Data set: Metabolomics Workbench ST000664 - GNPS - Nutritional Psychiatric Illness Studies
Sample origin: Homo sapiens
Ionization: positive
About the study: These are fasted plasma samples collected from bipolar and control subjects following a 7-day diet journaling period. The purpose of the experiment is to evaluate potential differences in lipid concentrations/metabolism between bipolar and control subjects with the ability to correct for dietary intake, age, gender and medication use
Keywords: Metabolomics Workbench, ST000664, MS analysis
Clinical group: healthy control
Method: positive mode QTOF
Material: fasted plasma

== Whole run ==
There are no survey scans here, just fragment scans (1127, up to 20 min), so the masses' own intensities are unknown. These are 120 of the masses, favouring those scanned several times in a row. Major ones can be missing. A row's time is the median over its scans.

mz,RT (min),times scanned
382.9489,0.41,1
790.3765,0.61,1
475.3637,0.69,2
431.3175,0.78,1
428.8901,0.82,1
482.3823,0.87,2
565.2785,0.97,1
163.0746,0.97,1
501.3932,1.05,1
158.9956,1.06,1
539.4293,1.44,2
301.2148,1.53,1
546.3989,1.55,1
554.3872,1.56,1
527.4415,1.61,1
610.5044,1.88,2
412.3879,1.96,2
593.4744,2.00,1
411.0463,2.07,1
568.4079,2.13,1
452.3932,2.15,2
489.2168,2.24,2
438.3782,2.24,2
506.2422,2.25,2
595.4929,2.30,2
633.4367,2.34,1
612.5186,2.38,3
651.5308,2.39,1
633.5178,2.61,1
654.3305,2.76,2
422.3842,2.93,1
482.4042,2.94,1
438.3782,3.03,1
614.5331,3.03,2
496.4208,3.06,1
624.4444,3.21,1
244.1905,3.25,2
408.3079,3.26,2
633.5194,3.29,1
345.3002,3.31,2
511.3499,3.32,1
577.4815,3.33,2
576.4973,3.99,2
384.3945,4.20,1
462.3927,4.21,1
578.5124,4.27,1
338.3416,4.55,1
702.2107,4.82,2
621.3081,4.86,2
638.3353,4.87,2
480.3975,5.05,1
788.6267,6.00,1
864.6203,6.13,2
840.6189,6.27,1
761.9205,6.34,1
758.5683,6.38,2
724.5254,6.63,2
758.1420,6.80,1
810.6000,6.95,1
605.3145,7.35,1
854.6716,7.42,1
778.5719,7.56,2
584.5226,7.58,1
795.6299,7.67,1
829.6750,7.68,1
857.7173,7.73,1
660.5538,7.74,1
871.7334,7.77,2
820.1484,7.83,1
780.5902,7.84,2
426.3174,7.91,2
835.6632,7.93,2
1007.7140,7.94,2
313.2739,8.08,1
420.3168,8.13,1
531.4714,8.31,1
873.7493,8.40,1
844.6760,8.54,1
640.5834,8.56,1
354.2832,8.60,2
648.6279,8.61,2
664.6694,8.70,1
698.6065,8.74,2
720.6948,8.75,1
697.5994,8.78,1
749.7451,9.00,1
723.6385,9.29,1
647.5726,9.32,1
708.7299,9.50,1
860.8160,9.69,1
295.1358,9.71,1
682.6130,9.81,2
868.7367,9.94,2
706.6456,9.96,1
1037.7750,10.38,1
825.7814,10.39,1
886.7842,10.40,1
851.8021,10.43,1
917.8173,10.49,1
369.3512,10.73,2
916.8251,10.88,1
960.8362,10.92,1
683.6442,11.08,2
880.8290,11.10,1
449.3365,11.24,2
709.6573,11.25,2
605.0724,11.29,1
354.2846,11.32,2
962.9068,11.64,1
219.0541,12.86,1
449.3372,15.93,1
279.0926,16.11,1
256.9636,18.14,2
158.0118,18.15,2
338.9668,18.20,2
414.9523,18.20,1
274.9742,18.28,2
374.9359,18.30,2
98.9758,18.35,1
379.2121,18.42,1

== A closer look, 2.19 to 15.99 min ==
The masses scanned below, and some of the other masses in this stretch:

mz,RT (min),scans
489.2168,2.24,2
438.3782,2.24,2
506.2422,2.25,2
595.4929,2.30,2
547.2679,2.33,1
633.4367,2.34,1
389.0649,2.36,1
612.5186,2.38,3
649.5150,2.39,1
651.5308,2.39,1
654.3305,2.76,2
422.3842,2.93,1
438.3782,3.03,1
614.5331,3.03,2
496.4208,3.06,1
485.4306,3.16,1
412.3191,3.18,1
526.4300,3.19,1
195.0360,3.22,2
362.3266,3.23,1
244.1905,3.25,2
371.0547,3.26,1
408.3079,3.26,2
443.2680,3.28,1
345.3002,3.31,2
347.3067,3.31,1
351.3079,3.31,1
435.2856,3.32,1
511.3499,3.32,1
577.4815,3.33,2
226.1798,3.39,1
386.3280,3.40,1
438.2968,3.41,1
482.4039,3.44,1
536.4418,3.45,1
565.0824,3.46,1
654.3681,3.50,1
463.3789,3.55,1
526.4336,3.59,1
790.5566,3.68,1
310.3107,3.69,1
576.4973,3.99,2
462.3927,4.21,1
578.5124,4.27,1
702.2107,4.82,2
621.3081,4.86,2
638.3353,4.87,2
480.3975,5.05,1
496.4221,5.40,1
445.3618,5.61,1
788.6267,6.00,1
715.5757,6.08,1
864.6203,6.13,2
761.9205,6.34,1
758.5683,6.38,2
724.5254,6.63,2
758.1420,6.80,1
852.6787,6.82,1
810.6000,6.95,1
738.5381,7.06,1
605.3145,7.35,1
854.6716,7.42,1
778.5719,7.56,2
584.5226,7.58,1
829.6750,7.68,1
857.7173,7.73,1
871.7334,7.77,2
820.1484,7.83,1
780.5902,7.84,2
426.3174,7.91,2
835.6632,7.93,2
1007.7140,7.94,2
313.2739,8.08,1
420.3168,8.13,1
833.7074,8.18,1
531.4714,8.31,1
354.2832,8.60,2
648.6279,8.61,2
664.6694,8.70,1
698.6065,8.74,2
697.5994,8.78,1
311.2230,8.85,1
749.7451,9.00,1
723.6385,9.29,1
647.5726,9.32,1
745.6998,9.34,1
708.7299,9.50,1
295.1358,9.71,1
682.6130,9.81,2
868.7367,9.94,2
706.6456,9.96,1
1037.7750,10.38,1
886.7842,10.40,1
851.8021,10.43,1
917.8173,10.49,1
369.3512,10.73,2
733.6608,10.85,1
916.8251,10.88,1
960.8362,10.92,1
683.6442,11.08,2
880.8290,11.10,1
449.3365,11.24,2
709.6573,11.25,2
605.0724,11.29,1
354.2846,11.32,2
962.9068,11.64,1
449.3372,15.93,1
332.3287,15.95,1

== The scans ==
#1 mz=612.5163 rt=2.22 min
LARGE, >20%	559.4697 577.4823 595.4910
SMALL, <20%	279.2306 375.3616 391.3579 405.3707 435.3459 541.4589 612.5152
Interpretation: Ion formula probably C36H70NO6+. Another ion of the same compound would help confirm this.

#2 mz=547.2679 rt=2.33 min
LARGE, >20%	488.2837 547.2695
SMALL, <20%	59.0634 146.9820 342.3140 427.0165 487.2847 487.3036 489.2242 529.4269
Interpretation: Ion formula probably C25H45N2O7P2+. Another ion of the same compound would help confirm this.

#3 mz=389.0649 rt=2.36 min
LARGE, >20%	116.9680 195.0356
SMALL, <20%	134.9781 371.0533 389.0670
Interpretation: Possibly a dimer of the ion at 195.0356. Formula: undetermined. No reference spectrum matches.

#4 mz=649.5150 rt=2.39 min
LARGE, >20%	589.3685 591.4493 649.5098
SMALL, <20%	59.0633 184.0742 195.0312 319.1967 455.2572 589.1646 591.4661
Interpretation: Ion formula probably C38H69N2O6+. Another ion of the same compound would help confirm this.

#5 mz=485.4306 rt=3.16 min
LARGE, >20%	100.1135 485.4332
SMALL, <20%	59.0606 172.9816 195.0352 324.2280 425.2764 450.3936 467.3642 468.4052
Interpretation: Precursor loses NH3 to 468.4052. Low-mass fragments fit 59.0606 C2H7N2+. Formula: undetermined. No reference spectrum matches.

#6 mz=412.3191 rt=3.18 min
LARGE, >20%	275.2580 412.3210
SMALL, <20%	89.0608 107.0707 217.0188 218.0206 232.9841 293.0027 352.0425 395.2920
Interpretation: Low-mass fragments fit 107.0707 C4H11O3+, 89.0608 C4H9O2+. Formula: undetermined. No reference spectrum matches.

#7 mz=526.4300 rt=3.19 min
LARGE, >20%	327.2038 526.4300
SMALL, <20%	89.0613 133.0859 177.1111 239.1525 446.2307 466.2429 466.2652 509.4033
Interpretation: Ion formula probably C27H60NO8+. The call may need more than this one scan.
Peak formulas, by exact mass: 327.2038 C14H31O8+; 509.4033 C27H57O8+ (NH3 lost); 526.4300 precursor

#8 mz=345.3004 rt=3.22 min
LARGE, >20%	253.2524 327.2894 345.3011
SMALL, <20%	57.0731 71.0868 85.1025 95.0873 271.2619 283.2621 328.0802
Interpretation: C20H41O4+; most likely C20H40O4 as [M+H]+. No structure assigned. A better scan would help confirm this.
Peak formulas, by exact mass: 253.2524 C17H33O+ (C3H8O3 lost); 327.2894 C20H39O3+ (H2O lost); 345.3011 precursor

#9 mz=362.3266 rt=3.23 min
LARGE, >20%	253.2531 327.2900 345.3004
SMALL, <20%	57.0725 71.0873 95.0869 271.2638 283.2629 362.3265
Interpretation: Comes out with scan 8, and together they fit one molecule, C20H40O4, as [M+H]+ there and [M+NH4]+ here. Likely the lipid MG 17:0 (C20H40O4, [M+NH4]+).
Peak formulas, by exact mass: 253.2531 C17H33O+; 271.2638 C17H35O2+ (C3H9NO2 lost); 283.2629 C18H35O2+; 327.2900 C20H39O3+ (H2O + NH3 lost); 345.3004 C20H41O4+ (NH3 lost); 362.3265 precursor

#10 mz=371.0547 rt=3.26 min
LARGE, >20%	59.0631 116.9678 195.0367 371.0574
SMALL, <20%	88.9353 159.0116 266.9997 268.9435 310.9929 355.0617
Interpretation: Likely metal adduct ion.

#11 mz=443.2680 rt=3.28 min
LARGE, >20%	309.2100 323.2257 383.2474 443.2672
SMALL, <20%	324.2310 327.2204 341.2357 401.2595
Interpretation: Precursor loses C2H4O2 to 383.2474. Candidate ion formulas, none certain: C21H39N4O4S+, score 0.11. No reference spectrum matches.

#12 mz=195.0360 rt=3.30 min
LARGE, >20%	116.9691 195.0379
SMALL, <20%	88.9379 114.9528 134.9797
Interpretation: Likely inorganic or metal-containing ion.

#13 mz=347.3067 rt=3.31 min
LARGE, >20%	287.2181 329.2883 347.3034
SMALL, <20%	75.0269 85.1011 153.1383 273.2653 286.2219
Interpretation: Low-mass fragments fit 153.1383 C9H17N2+, 85.1011 C6H13+. Formula: undetermined. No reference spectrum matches.

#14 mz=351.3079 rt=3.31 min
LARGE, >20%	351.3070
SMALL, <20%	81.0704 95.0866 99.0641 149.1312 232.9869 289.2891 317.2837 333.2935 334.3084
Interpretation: Low-mass fragments fit 95.0866 C7H11+, 81.0704 C6H9+. Formula: undetermined. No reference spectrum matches.

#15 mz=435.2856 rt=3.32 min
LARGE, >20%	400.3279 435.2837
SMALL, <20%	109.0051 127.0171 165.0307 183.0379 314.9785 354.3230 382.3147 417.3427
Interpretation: Formula: undetermined. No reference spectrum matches.

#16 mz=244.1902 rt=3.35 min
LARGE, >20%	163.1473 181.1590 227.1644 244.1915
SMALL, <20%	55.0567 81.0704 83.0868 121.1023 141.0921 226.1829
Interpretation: Ion formula C13H26NO3+; adduct and structure open. A better scan would help confirm this.
Peak formulas, by exact mass: 81.0704 C6H9+; 83.0868 C6H11+; 121.1023 C9H13+; 141.0921 C8H13O2+; 181.1590 C12H21O+ (CH5NO2 lost); 227.1644 C13H23O3+ (NH3 lost); 244.1915 precursor

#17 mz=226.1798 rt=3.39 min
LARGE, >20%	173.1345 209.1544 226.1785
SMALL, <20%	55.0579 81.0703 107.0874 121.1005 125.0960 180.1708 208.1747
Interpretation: Precursor loses NH3 to 209.1544. Low-mass fragments fit 81.0703 C6H9+. Formula: undetermined. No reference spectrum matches.

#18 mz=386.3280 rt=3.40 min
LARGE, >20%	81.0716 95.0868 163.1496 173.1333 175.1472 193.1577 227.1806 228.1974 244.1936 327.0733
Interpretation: Low-mass fragments fit 173.1333 C13H17+, 163.1496 C12H19+, 95.0868 C7H11+. Formula: undetermined. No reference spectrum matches.

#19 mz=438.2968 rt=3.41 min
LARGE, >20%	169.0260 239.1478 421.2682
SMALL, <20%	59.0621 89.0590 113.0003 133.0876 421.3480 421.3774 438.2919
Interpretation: Ion formula probably C21H45NO6P+. The call may need more than this one scan.

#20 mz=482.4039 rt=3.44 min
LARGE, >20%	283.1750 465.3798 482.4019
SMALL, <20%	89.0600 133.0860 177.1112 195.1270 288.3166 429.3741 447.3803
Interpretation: Precursor loses NH3 to 465.3798. Low-mass fragments fit 89.0600 C4H9O2+. Formula: undetermined. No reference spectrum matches.

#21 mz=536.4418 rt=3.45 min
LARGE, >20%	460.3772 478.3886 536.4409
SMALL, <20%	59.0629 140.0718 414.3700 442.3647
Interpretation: Candidate ion formulas, none certain: C31H58N3O4+, score 0.14. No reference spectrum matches.

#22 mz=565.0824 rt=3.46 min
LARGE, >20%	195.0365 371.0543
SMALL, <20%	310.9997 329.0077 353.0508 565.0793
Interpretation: Candidate ion formulas, none certain: C16H27N2O16P2+, score 0.10. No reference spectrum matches.

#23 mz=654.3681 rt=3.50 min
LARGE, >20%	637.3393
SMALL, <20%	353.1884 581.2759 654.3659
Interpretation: Candidate ion formulas, none certain: C41H47F3N3O+, score 0.09; C34H56NO9S+, score 0.09. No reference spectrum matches.

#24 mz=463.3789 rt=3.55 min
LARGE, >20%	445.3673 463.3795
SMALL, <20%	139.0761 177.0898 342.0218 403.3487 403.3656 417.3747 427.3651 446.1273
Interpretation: Ion formula probably C29H51O4+. A better scan would help confirm this.
Peak formulas, by exact mass: 139.0761 C8H11O2+; 417.3747 C28H49O2+ (CH2O2 lost); 445.3673 C29H49O3+ (H2O lost); 463.3795 precursor

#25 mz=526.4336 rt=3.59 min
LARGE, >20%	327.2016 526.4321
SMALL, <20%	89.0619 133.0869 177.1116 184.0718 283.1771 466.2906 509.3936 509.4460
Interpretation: C27H60NO8+; most likely C27H56O8 as [M+NH4]+. No structure assigned.
Peak formulas, by exact mass: 283.1771 C12H27O7+; 327.2016 C14H31O8+; 526.4321 precursor

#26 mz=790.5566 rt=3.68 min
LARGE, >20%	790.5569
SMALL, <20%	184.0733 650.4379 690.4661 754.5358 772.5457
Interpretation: Ion formula probably C42H81NO10P+.
Peak formulas, by exact mass: 184.0733 C5H15NO4P+; 650.4379 C33H65NO9P+; 790.5569 precursor

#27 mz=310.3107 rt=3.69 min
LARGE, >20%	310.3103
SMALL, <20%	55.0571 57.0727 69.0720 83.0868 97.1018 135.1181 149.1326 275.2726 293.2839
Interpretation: Likely the lipid FA 20:1 amide (C20H39NO, [M+H]+).
Peak formulas, by exact mass: 97.1018 C7H13+; 135.1181 C10H15+; 149.1326 C11H17+; 275.2726 C20H35+ (H2O + NH3 lost); 293.2839 C20H37O+ (NH3 lost); 310.3103 precursor

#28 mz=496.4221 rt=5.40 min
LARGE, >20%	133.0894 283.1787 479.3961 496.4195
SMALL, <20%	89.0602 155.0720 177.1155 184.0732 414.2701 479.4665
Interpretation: Ion formula C26H58NO7+; adduct and structure open.

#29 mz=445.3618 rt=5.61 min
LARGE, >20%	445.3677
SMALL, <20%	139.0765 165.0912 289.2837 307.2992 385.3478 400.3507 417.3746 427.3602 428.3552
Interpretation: Low-mass fragments fit 139.0765 C8H11O2+. Formula: undetermined. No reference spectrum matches.

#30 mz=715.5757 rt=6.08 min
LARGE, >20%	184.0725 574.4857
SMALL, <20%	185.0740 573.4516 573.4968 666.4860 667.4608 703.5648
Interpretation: Tentatively the lipid SM 35:2;O2 (C40H79N2O6P, [M+H]+).

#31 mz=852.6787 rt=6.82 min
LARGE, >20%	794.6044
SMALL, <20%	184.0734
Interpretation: Tentatively the lipid PC O-42:4 (C50H94NO7P, [M+H]+).
Peak formulas, by exact mass: 184.0734 C5H15NO4P+; 794.6044 C46H85NO7P+ (C4H10 lost)

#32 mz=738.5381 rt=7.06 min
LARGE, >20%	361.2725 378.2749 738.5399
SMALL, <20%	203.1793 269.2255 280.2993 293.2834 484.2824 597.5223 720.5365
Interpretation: Precursor loses C2H8NO4P to 597.5223. Candidate ion formulas, none certain: C40H78NNaO7P+, score 0.11. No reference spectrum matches.

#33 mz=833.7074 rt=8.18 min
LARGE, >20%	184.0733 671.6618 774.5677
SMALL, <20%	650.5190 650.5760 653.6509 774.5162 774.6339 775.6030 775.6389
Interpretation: C47H98N2O7P+; most likely C47H97N2O7P as [M+H]+. No structure assigned.
Peak formulas, by exact mass: 184.0733 C5H15NO4P+; 775.6389 C43H88N2O7P+ (C4H10 lost)

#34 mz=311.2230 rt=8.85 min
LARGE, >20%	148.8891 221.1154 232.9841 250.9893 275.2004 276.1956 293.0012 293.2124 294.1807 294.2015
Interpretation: Formula: undetermined. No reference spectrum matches.

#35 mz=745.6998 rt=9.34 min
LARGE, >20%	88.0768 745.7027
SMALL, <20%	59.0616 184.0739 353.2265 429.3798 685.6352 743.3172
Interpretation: Candidate ion formulas, none certain: C44H93N2O6+, score 0.52. Assuming C44H93N2O6+: peaks explained: 685.6352 C42H85O6+, 88.0768 C4H10NO+. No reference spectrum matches.

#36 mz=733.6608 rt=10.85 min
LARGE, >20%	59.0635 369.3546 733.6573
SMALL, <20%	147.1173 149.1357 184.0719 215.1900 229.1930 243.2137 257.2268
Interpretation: Low-mass fragments fit 147.1173 C11H15+. Formula: undetermined. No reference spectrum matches.

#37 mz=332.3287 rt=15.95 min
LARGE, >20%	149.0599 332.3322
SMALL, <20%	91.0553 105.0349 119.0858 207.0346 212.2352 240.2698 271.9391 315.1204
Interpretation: Ion formula probably C23H42N+.

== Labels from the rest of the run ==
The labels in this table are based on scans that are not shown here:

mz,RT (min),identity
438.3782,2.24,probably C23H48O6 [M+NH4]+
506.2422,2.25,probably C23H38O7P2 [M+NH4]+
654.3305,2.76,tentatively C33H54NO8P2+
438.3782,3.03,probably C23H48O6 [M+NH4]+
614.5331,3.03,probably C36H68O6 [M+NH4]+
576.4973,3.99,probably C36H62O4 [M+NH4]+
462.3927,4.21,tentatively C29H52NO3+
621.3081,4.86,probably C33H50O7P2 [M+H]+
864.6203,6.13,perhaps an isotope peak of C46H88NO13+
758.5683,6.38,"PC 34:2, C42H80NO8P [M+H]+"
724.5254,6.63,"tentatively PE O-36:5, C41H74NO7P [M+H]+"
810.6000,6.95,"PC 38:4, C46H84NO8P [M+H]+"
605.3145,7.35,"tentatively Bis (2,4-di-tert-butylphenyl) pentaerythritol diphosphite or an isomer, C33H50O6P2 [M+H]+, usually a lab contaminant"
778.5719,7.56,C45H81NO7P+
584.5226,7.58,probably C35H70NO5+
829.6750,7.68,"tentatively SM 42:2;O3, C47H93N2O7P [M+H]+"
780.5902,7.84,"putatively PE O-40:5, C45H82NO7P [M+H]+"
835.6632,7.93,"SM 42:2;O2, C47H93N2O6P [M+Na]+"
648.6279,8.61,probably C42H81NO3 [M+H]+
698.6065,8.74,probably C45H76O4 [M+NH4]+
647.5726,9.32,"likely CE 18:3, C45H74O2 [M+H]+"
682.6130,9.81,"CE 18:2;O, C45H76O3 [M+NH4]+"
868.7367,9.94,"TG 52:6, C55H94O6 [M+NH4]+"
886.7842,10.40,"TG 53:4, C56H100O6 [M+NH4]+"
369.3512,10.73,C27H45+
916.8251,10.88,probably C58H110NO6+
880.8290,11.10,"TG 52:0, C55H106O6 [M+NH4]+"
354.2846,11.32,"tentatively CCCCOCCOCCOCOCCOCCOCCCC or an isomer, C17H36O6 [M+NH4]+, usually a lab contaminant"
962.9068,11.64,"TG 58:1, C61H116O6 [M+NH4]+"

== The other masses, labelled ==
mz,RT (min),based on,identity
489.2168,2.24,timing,probably [M+H]+ of the molecule that gives 506.2422 (C23H38O7P2)
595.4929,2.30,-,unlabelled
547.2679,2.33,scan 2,tentatively C25H45N2O7P2+
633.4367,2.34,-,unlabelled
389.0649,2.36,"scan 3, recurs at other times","unlabelled (perhaps background, or a peak's tail)"
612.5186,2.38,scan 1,tentatively C36H70NO6+
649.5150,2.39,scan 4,tentatively C38H69N2O6+
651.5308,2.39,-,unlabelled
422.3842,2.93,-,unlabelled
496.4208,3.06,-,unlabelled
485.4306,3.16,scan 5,unlabelled
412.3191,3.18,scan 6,unlabelled
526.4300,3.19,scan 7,tentatively C27H60NO8+
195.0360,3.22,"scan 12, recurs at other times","probably an inorganic or metal-containing ion (perhaps background, or a peak's tail)"
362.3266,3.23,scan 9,"likely MG 17:0, C20H40O4 [M+NH4]+"
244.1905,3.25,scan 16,probably C13H26NO3+
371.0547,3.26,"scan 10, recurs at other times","probably a metal adduct ion (perhaps background, or a peak's tail)"
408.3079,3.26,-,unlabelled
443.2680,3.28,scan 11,unlabelled
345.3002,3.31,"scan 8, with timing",probably [M+H]+ of the molecule that gives 362.3266 (likely MG 17:0)
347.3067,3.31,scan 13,unlabelled
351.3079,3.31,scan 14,unlabelled
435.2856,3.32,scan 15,unlabelled
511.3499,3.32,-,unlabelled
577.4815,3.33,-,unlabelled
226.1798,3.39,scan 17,unlabelled
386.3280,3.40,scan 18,unlabelled
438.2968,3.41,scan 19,tentatively C21H45NO6P+
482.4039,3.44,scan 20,unlabelled
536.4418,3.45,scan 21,unlabelled
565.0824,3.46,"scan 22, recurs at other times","unlabelled (perhaps background, or a peak's tail)"
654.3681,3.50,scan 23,unlabelled
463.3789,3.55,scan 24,tentatively C29H51O4+
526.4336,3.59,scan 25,probably C27H56O8 [M+NH4]+
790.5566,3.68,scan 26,tentatively C42H81NO10P+
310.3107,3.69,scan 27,"likely FA 20:1 amide, C20H39NO [M+H]+"
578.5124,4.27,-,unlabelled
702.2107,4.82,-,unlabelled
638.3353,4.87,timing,probably [M+NH4]+ of the molecule that gives 621.3081 (C33H50O7P2)
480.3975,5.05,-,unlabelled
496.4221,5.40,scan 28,probably C26H58NO7+
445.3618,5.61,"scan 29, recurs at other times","unlabelled (perhaps background, or a peak's tail)"
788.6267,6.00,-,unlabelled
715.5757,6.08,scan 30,"tentatively SM 35:2;O2, C40H79N2O6P [M+H]+"
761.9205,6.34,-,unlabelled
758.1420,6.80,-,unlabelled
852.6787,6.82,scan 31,"tentatively PC O-42:4, C50H94NO7P [M+H]+"
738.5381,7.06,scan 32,unlabelled
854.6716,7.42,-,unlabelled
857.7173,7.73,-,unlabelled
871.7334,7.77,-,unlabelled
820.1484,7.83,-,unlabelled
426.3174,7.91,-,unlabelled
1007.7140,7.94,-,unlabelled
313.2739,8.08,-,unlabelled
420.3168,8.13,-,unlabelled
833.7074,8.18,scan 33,probably C47H97N2O7P [M+H]+
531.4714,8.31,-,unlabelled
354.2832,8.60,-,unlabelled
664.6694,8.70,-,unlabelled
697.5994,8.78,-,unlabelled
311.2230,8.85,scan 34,unlabelled
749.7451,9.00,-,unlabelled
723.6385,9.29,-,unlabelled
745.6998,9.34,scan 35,unlabelled
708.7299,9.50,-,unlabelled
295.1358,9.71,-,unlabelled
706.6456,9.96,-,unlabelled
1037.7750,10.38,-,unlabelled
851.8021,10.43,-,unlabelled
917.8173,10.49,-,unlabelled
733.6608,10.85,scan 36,unlabelled
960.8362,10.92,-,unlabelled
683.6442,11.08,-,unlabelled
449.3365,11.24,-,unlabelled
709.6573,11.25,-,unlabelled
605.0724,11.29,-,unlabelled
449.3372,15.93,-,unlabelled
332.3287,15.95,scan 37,tentatively C23H42N+

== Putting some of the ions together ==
- At 2.25 min, 2 masses probably come from one molecule, C23H38O7P2: 506.2422 [M+NH4]+ and 489.2168 [M+H]+.
- At 3.23 min, 2 masses probably come from one molecule, likely MG 17:0 (C20H40O4): 362.3266 [M+NH4]+ and 345.3002 [M+H]+.
- At 4.86 min, 2 masses probably come from one molecule, C33H50O7P2: 621.3081 [M+H]+ and 638.3353 [M+NH4]+.